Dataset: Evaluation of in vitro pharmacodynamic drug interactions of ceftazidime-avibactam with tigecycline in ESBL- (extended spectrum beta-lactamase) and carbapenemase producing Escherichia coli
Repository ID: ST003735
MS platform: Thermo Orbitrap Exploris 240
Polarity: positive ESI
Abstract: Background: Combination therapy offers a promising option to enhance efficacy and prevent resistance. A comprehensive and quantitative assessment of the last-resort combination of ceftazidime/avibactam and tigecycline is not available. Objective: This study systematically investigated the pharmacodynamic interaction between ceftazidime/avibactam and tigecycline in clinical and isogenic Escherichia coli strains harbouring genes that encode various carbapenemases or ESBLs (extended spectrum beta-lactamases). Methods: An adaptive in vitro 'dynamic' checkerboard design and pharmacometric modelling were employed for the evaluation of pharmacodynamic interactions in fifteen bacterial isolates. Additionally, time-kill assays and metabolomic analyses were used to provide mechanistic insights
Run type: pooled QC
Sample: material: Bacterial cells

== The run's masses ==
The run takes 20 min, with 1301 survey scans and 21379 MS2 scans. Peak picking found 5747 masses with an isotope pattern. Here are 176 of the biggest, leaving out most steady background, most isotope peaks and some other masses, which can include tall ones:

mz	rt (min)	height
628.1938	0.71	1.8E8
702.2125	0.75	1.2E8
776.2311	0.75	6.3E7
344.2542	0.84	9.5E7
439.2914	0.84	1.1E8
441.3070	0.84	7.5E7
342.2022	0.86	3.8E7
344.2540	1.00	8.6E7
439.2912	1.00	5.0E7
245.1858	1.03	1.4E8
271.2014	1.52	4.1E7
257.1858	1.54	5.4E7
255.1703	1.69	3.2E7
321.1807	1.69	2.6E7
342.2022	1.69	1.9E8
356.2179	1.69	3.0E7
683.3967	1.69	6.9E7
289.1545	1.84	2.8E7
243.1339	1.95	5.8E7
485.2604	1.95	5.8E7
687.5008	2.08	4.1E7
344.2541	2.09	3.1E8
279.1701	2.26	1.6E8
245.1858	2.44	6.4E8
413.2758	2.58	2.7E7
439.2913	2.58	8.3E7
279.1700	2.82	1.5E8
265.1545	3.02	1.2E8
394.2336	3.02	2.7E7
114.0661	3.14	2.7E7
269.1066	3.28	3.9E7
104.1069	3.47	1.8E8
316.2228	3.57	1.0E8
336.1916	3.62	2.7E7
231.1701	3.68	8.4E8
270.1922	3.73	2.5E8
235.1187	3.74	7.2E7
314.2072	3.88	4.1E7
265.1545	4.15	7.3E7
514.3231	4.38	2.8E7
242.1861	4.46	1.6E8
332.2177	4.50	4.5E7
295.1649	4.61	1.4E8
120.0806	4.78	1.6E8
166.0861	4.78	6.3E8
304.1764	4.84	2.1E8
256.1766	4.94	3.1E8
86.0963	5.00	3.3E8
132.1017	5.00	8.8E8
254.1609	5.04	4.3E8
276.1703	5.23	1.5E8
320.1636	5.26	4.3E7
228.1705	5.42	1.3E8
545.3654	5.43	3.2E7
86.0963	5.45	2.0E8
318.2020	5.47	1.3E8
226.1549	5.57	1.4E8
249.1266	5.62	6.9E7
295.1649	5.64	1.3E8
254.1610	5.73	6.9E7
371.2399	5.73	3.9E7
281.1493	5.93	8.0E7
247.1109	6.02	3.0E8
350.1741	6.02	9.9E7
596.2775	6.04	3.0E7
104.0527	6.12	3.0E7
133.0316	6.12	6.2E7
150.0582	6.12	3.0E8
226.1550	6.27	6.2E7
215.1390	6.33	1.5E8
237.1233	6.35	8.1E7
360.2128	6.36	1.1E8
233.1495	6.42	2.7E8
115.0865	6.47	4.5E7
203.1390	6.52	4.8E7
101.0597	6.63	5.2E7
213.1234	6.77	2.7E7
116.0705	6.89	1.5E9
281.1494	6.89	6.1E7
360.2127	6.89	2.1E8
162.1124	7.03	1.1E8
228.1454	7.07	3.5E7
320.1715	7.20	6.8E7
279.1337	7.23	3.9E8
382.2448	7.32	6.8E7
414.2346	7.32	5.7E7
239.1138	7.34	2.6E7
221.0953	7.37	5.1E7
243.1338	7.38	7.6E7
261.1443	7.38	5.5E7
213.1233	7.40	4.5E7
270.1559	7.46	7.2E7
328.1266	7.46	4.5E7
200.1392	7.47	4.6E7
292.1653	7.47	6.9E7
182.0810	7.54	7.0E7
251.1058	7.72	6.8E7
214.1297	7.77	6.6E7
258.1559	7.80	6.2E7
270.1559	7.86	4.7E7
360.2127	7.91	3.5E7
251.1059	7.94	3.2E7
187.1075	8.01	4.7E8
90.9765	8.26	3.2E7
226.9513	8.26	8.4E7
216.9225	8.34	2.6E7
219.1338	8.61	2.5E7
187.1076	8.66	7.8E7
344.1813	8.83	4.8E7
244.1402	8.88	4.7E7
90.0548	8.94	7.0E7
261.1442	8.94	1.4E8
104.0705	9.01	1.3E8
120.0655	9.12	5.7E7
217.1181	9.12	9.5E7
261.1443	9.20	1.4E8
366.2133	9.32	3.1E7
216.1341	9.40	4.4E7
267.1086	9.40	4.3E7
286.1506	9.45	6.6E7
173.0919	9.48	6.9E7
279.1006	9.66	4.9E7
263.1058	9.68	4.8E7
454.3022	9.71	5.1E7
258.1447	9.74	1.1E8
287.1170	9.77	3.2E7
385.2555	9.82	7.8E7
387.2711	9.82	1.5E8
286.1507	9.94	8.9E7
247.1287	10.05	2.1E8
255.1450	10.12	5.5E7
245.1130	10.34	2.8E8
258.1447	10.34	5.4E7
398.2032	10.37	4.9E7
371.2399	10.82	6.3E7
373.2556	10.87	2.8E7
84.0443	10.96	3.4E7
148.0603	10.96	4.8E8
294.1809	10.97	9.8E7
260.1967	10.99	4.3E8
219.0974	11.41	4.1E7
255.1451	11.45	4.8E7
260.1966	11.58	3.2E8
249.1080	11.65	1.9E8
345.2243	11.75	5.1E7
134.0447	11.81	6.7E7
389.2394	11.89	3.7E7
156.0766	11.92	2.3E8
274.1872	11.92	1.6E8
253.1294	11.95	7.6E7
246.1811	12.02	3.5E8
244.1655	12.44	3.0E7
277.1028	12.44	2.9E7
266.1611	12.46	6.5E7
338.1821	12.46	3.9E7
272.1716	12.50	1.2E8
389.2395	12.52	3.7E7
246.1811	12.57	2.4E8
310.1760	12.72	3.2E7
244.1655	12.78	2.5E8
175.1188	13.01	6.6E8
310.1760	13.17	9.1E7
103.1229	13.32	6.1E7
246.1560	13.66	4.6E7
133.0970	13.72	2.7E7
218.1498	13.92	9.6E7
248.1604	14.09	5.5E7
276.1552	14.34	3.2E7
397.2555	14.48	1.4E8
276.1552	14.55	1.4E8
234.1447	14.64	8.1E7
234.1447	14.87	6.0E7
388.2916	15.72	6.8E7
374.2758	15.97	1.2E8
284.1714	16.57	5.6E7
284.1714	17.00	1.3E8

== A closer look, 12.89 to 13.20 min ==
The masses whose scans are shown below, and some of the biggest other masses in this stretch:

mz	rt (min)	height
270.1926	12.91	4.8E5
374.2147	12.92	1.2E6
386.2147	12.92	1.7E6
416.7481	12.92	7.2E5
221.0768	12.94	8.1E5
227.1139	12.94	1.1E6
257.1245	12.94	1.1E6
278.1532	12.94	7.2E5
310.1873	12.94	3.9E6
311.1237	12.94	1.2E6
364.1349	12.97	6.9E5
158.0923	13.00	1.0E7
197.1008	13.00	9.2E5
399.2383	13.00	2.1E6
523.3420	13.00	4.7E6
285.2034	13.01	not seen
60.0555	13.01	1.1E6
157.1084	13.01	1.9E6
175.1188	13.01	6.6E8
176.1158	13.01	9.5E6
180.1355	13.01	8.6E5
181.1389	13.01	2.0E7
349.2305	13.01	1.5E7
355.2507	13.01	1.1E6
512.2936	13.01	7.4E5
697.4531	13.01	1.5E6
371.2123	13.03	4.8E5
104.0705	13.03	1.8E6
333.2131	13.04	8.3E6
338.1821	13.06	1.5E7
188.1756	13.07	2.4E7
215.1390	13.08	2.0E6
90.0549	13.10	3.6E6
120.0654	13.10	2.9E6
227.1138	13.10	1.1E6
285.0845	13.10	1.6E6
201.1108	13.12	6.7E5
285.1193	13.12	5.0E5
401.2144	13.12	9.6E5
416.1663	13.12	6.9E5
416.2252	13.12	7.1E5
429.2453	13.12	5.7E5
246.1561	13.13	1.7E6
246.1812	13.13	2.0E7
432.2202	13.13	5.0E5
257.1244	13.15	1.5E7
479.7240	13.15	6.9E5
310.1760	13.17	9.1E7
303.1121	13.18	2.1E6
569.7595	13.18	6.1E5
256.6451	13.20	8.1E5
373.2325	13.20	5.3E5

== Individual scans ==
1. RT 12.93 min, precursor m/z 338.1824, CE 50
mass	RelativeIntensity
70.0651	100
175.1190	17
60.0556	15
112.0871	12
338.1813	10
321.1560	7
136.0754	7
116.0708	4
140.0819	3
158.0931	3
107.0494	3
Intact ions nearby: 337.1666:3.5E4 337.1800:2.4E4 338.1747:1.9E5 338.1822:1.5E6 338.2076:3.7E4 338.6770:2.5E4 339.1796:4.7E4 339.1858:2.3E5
[M+H]+ of C15H23N5O4; a weak lead is Arginyltyrosine, N=C(N)NCCCC(N)C(=O)NC(Cc1ccc(O)cc1)C(=O)O or something close to it. Likely class: Carboxylic acids and derivatives.
Peak formulas, by exact mass:
70.0651 C4H8N+
112.0871 C5H10N3+
136.0754 C8H10NO+
175.1190 C6H15N4O2+
321.1560 C15H21N4O4+ (loss of NH3)
338.1813 precursor
Candidates for C15H23N5O4 [M+H]+, with the chance of each:
18% Arginyltyrosine, N=C(N)NCCCC(N)C(=O)NC(Cc1ccc(O)cc1)C(=O)O
10% Kyotorphin, N=C(N)NCCCC(NC(=O)C(N)Cc1ccc(O)cc1)C(=O)O
72% other

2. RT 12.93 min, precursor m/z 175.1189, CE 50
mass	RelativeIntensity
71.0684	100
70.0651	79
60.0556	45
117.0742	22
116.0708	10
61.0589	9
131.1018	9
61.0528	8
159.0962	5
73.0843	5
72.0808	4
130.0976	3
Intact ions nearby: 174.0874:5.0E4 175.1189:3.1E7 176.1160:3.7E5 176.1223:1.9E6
Ion formula C6H15N4O2+; adduct and structure open. Likely class: Carboxylic acids and derivatives.
Peak formulas, by exact mass:
70.0651 C4H8N+
116.0708 C5H10NO2+ (loss of CH5N3)

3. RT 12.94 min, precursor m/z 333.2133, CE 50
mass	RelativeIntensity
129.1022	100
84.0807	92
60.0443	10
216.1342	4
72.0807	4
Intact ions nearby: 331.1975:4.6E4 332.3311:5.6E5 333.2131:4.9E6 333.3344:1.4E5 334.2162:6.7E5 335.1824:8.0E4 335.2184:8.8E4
[M+H]+ of C14H28N4O5; a weak lead is Ser-Lys-Val, CC(C)C(NC(=O)C(CCCCN)NC(=O)C(N)CO)C(=O)O or something close to it. Likely class: Polypeptides.
Peak formulas, by exact mass:
60.0443 C2H6NO+
84.0807 C5H10N+
129.1022 C6H13N2O+
216.1342 C9H18N3O3+

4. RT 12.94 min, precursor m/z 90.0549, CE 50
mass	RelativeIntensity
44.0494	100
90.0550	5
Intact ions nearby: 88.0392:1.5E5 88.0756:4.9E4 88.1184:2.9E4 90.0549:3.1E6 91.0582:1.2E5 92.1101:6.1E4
[M+H]+ of C3H7NO2; best candidate, uncertain: Alanine, CC(N)C(=O)O. Likely class: Carboxylic acids and derivatives.
Peak formulas, by exact mass:
44.0494 C2H6N+ (loss of CH2O2)
90.0550 precursor
Candidates for C3H7NO2 [M+H]+, with the chance of each:
51% Alanine, CC(N)C(=O)O
13% Sarcosine, CNCC(=O)O
36% other

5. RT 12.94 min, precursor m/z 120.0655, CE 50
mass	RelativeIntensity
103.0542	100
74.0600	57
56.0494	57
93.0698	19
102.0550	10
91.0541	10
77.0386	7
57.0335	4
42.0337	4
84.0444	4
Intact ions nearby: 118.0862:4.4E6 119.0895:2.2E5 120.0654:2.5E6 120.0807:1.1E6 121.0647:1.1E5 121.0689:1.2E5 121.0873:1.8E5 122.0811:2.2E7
Ion formula C4H10NO3+; adduct and structure open. Likely class: Carboxylic acids and derivatives.
Peak formulas, by exact mass:
42.0337 C2H4N+ (loss of C2H6O3)
56.0494 C3H6N+ (loss of CH2O2 + H2O)
57.0335 C3H5O+ (loss of CH5NO2)
74.0600 C3H8NO+ (loss of CH2O2)
102.0550 C4H8NO2+ (loss of H2O)

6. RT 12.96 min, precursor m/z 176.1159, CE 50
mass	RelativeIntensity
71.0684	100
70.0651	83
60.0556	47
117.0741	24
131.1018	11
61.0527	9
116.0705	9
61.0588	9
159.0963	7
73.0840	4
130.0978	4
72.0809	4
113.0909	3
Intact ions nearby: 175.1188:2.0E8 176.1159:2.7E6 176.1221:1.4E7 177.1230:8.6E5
Small ions: 116.0705 C5H10NO2+, 70.0651 C4H8N+. Possible markers: 70.0651 (proline immonium). The spectrum may be mixed.

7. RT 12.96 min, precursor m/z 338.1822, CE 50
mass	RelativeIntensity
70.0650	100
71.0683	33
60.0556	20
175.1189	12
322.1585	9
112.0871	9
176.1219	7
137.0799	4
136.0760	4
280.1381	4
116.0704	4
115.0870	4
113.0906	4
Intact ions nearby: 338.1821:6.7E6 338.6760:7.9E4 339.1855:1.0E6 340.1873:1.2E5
[M+H]+ of C15H23N5O4; a weak lead is Arginyltyrosine, N=C(N)NCCCC(N)C(=O)NC(Cc1ccc(O)cc1)C(=O)O or something close to it. Likely class: Carboxylic acids and derivatives.
Peak formulas, by exact mass:
70.0650 C4H8N+
112.0871 C5H10N3+
137.0799 C5H13O4+
175.1189 C6H15N4O2+
Candidates for C15H23N5O4 [M+H]+, with the chance of each:
32% Arginyltyrosine, N=C(N)NCCCC(N)C(=O)NC(Cc1ccc(O)cc1)C(=O)O
6% Kyotorphin, N=C(N)NCCCC(NC(=O)C(N)Cc1ccc(O)cc1)C(=O)O
62% other

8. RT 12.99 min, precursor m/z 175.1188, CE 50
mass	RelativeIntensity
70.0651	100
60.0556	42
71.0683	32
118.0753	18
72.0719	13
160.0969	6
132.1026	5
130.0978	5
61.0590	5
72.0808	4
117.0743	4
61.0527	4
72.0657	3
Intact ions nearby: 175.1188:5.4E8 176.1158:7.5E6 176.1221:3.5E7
[M+H]+ of C6H14N4O2; best candidate, uncertain: Arginine, NC(N)=NCCCC(N)C(=O)O. Likely class: Carboxylic acids and derivatives.
Peak formulas, by exact mass:
70.0651 C4H8N+
72.0808 C4H10N+
130.0978 C5H12N3O+ (loss of CH3NO)
Candidates for C6H14N4O2 [M+H]+, with the chance of each:
55% Arginine, NC(N)=NCCCC(N)C(=O)O
45% other

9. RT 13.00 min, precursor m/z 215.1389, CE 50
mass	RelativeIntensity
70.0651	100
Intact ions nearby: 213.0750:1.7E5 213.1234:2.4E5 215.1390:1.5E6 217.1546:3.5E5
[M+H]+ of C10H18N2O3; probably H-Pro-Val-OH, CC(C)C(NC(=O)C1CCCN1)C(=O)O or a near isomer. Likely class: Carboxylic acids and derivatives.
Peak formulas, by exact mass:
70.0651 C4H8N+

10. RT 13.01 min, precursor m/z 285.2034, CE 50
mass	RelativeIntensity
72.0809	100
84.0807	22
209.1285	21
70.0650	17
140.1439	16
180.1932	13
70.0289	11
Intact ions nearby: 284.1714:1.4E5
Small ions: 84.0807 C5H10N+, 72.0809 C4H10N+, 70.0650 C4H8N+, 70.0289 C3H4NO+. Possible markers: 84.0807 (lysine or pipecolate immonium), 70.0650 (proline immonium).

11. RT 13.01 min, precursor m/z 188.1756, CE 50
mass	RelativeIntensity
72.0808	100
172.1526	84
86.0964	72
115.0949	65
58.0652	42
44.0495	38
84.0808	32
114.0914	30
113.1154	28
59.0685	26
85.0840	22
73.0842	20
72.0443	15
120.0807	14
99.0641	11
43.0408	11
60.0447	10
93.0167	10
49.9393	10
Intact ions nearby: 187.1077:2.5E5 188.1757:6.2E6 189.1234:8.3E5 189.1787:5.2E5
Ion C9H22N3O+, likely [M+H]+ of C9H21N3O; structure open.
Peak formulas, by exact mass:
44.0495 C2H6N+
58.0652 C3H8N+
60.0447 C2H6NO+
72.0443 C3H6NO+
72.0808 C4H10N+
84.0808 C5H10N+
86.0964 C5H12N+
114.0914 C6H12NO+ (loss of C3H10N2)
Candidates, with the chance of each:
29% N8-Acetylspermidine, CC(=O)NCCCCNCCCN as [M+H]+
4% N1-Acetylspermidine, CC(=O)NCCCNCCCCN as [M+H]+
3% N-(4-aminobutyl)-3-methylbut-2-enamide, CC(C)=CC(=O)NCCCCN as [M+NH4]+
64% other

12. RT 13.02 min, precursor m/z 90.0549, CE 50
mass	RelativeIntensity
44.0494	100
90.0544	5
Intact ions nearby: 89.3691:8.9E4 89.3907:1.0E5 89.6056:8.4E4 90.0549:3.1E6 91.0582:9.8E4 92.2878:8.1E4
[M+H]+ of C3H7NO2; best candidate, uncertain: Alanine, CC(N)C(=O)O. Likely class: Carboxylic acids and derivatives.
Peak formulas, by exact mass:
44.0494 C2H6N+ (loss of CH2O2)
90.0544 precursor
Candidates for C3H7NO2 [M+H]+, with the chance of each:
51% Alanine, CC(N)C(=O)O
13% Sarcosine, CNCC(=O)O
36% other

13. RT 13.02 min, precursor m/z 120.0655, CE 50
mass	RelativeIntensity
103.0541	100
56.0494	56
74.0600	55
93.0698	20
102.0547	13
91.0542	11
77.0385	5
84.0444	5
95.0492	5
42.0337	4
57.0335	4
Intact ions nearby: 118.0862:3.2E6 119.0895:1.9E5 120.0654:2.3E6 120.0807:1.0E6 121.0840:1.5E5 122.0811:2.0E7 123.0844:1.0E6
Ion formula C4H10NO3+; adduct and structure open.

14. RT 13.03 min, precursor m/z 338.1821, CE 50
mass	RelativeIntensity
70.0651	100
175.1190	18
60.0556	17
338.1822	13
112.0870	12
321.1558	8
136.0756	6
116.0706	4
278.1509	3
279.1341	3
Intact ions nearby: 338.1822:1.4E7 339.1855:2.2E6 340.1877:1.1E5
Ion formula C15H24N5O4+; adduct and structure open. Likely class: Carboxylic acids and derivatives.
Peak formulas, by exact mass:
70.0651 C4H8N+
112.0870 C5H10N3+
136.0756 C8H10NO+
175.1190 C6H15N4O2+
321.1558 C15H21N4O4+ (loss of NH3)
338.1822 precursor

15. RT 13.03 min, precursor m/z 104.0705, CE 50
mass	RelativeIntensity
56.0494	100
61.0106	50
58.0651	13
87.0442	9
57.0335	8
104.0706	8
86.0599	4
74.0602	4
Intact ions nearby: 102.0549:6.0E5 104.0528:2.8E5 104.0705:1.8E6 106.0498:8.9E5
Ion C4H10NO2+, likely [M+H]+ of C4H9NO2; structure open.
Peak formulas, by exact mass:
56.0494 C3H6N+ (loss of CH4O2)
57.0335 C3H5O+ (loss of CH5NO)
58.0651 C3H8N+ (loss of CH2O2)
86.0599 C4H8NO+ (loss of H2O)
87.0442 C4H7O2+ (loss of NH3)
104.0706 precursor
Candidates for C4H9NO2 [M+H]+, with the chance of each:
11% (3-aminooxetan-3-yl)methanol, NC1(CO)COC1
89% other

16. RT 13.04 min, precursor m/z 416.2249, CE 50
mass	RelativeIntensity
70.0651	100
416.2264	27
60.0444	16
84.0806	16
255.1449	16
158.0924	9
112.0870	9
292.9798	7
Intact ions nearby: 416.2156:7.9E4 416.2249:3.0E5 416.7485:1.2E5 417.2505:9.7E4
Ion C16H30N7O6+, likely [M+H]+ of C16H29N7O6; structure open. Likely class: Polypeptides.
Peak formulas, by exact mass:
60.0444 C2H6NO+
70.0651 C4H8N+
84.0806 C5H10N+
112.0870 C5H10N3+
158.0924 C6H12N3O2+
255.1449 C11H19N4O3+
416.2264 precursor

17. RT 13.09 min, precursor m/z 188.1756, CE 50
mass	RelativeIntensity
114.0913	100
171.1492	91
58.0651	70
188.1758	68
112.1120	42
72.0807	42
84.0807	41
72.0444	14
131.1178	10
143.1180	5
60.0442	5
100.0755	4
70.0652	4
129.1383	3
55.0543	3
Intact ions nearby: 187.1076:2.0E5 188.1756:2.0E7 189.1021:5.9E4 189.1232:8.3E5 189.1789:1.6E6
Level 2: N8-Acetylspermidine | C9H21N3O | [M+H]+ | CC(O)=NCCCCNCCCN Isomers are not excluded. Compound class: Organic acids and derivatives / Carboximidic acids and derivatives.
Peak formulas, by exact mass:
55.0543 C4H7+
58.0651 C3H8N+
60.0442 C2H6NO+
70.0652 C4H8N+
72.0444 C3H6NO+
72.0807 C4H10N+
84.0807 C5H10N+
100.0755 C5H10NO+ (loss of C4H12N2)
112.1120 C7H14N+ (loss of C2H8N2O)
114.0913 C6H12NO+ (loss of C3H10N2)
129.1383 C7H17N2+ (loss of C2H5NO)
131.1178 C6H15N2O+ (loss of C3H7N)
143.1180 C7H15N2O+ (loss of C2H7N)
171.1492 C9H19N2O+ (loss of NH3)
188.1758 precursor

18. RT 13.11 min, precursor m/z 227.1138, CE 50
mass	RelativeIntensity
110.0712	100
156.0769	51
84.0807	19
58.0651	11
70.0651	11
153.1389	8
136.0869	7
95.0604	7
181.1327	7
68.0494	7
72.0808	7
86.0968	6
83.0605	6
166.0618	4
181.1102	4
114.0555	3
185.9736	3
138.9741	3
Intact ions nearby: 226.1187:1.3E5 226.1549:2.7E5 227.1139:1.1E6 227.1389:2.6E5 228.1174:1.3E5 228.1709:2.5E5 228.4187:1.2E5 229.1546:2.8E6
Ion C9H15N4O3+, likely [M+H]+ of C9H14N4O3; structure open. Likely class: Carboxylic acids and derivatives.
Peak formulas, by exact mass:
58.0651 C3H8N+
68.0494 C4H6N+
70.0651 C4H8N+
72.0808 C4H10N+
83.0605 C4H7N2+
84.0807 C5H10N+
86.0968 C5H12N+
95.0604 C5H7N2+
110.0712 C5H8N3+
136.0869 C7H10N3+ (loss of C2H5NO3)
156.0769 C6H10N3O2+ (loss of C3H5NO)
Candidates for C9H14N4O3 [M+H]+, with the chance of each:
45% Alanylhistidine, CC(N)C(=O)NC(Cc1cnc[nH]1)C(=O)O
4% Carnosine, NCCC(=O)NC(Cc1cnc[nH]1)C(=O)O
51% other

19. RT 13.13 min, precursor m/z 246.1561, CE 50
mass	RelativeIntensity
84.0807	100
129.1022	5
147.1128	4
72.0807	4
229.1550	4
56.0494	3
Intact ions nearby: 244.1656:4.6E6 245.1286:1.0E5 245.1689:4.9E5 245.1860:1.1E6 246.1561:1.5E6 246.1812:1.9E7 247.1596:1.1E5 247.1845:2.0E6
Ion C9H20N5O3+, likely [M+H]+ of C9H19N5O3; structure open. Likely class: Carboxylic acids and derivatives.
Peak formulas, by exact mass:
84.0807 C5H10N+
129.1022 C6H13N2O+

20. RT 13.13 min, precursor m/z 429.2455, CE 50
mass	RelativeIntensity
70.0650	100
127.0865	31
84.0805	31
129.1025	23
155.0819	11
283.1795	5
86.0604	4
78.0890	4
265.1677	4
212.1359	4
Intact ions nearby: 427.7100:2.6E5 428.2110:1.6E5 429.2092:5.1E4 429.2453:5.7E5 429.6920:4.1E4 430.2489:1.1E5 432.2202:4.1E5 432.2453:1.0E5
Ion C18H33N6O6+, likely [M+H]+ of C18H32N6O6; structure open. Likely class: Polypeptides.
Peak formulas, by exact mass:
70.0650 C4H8N+
84.0805 C5H10N+
86.0604 C4H8NO+
127.0865 C6H11N2O+
129.1025 C6H13N2O+
155.0819 C7H11N2O2+
212.1359 C5H18N5O4+

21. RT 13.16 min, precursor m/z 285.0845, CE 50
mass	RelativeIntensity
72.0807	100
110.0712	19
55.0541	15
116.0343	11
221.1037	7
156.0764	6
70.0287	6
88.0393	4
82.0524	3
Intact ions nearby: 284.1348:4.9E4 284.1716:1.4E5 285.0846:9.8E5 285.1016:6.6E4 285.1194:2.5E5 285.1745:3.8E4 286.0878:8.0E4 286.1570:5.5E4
Ion C8H18N2O7P+, likely [M+H]+ of C8H17N2O7P; structure open. Likely class: Carboxylic acids and derivatives.
Peak formulas, by exact mass:
55.0541 C4H7+
70.0287 C3H4NO+
72.0807 C4H10N+
88.0393 C3H6NO2+
116.0343 C4H6NO3+
Candidates for C8H17N2O7P [M+H]+, with the chance of each:
22% CC(C)C(N)C(=O)NC(COP(=O)(O)O)C(=O)O (in silico)
78% other

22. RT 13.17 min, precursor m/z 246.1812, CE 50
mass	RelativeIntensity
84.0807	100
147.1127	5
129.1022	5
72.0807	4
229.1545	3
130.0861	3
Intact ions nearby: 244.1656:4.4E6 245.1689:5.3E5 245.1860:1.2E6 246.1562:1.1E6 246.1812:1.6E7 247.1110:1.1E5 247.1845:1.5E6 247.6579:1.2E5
Ion C11H24N3O3+, likely [M+H]+ of C11H23N3O3; structure open. Likely class: Carboxylic acids and derivatives.
Peak formulas, by exact mass:
84.0807 C5H10N+
129.1022 C6H13N2O+
147.1127 C6H15N2O2+ (loss of C5H9NO)

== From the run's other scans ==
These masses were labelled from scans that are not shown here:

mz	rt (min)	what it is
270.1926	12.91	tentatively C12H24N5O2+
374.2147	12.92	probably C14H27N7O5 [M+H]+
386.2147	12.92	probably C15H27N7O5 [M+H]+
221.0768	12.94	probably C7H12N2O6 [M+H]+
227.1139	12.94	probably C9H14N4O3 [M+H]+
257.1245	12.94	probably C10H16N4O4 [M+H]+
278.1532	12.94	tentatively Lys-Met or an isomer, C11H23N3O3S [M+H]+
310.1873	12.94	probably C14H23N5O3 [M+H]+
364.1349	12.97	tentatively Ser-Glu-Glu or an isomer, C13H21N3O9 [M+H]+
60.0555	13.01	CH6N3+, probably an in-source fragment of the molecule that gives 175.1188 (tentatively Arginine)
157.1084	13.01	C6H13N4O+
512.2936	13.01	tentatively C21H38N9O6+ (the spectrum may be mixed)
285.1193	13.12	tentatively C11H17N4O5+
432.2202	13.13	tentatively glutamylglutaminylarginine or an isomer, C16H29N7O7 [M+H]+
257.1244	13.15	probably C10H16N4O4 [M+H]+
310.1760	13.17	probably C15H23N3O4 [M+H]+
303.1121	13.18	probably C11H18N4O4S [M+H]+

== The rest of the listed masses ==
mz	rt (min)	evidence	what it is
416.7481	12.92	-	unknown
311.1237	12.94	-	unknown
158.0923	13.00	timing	probably [M+H-NH3]+ of the molecule that gives 175.1188 (tentatively Arginine)
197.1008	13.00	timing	probably [M+Na]+ of the molecule that gives 175.1188 (tentatively Arginine)
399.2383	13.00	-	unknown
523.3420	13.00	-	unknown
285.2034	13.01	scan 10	unknown
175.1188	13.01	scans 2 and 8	tentatively Arginine, C6H14N4O2 [M+H]+
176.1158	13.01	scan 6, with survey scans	probably an isotope peak of 175.1188
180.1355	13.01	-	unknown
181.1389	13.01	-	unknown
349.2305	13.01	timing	probably [2M+H]+ of the molecule that gives 175.1188 (tentatively Arginine)
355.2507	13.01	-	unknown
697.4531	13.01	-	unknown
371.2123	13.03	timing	probably [2M+Na]+ of the molecule that gives 175.1188 (tentatively Arginine)
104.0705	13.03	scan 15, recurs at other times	probably C4H9NO2 [M+H]+ (perhaps background, or a peak's tail)
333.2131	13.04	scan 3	tentatively Ser-Lys-Val or an isomer, C14H28N4O5 [M+H]+
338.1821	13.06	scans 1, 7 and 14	tentatively Arginyltyrosine or an isomer, C15H23N5O4 [M+H]+
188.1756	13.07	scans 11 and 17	putatively N8-Acetylspermidine, C9H21N3O [M+H]+
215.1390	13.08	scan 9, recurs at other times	likely H-Pro-Val-OH or an isomer, C10H18N2O3 [M+H]+ (perhaps background, or a peak's tail)
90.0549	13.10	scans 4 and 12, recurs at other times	tentatively Alanine, C3H7NO2 [M+H]+ (perhaps background, or a peak's tail)
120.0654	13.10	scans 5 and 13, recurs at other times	C4H10NO3+ (perhaps background, or a peak's tail)
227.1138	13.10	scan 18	probably C9H14N4O3 [M+H]+
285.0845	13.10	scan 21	probably C8H17N2O7P [M+H]+
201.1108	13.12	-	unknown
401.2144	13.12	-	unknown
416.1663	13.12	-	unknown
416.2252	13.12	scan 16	probably C16H29N7O6 [M+H]+
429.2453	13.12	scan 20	probably C18H32N6O6 [M+H]+
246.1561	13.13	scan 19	probably C9H19N5O3 [M+H]+
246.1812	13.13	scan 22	probably C11H23N3O3 [M+H]+
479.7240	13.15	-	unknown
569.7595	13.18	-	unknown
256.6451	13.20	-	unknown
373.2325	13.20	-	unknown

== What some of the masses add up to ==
- At 13.01 min, 6 masses probably come from one molecule, tentatively Arginine (C6H14N4O2): 175.1188 [M+H]+, 197.1008 [M+Na]+, 349.2305 [2M+H]+, 371.2123 [2M+Na]+, 158.0923 [M+H-NH3]+ and 60.0555 fragment.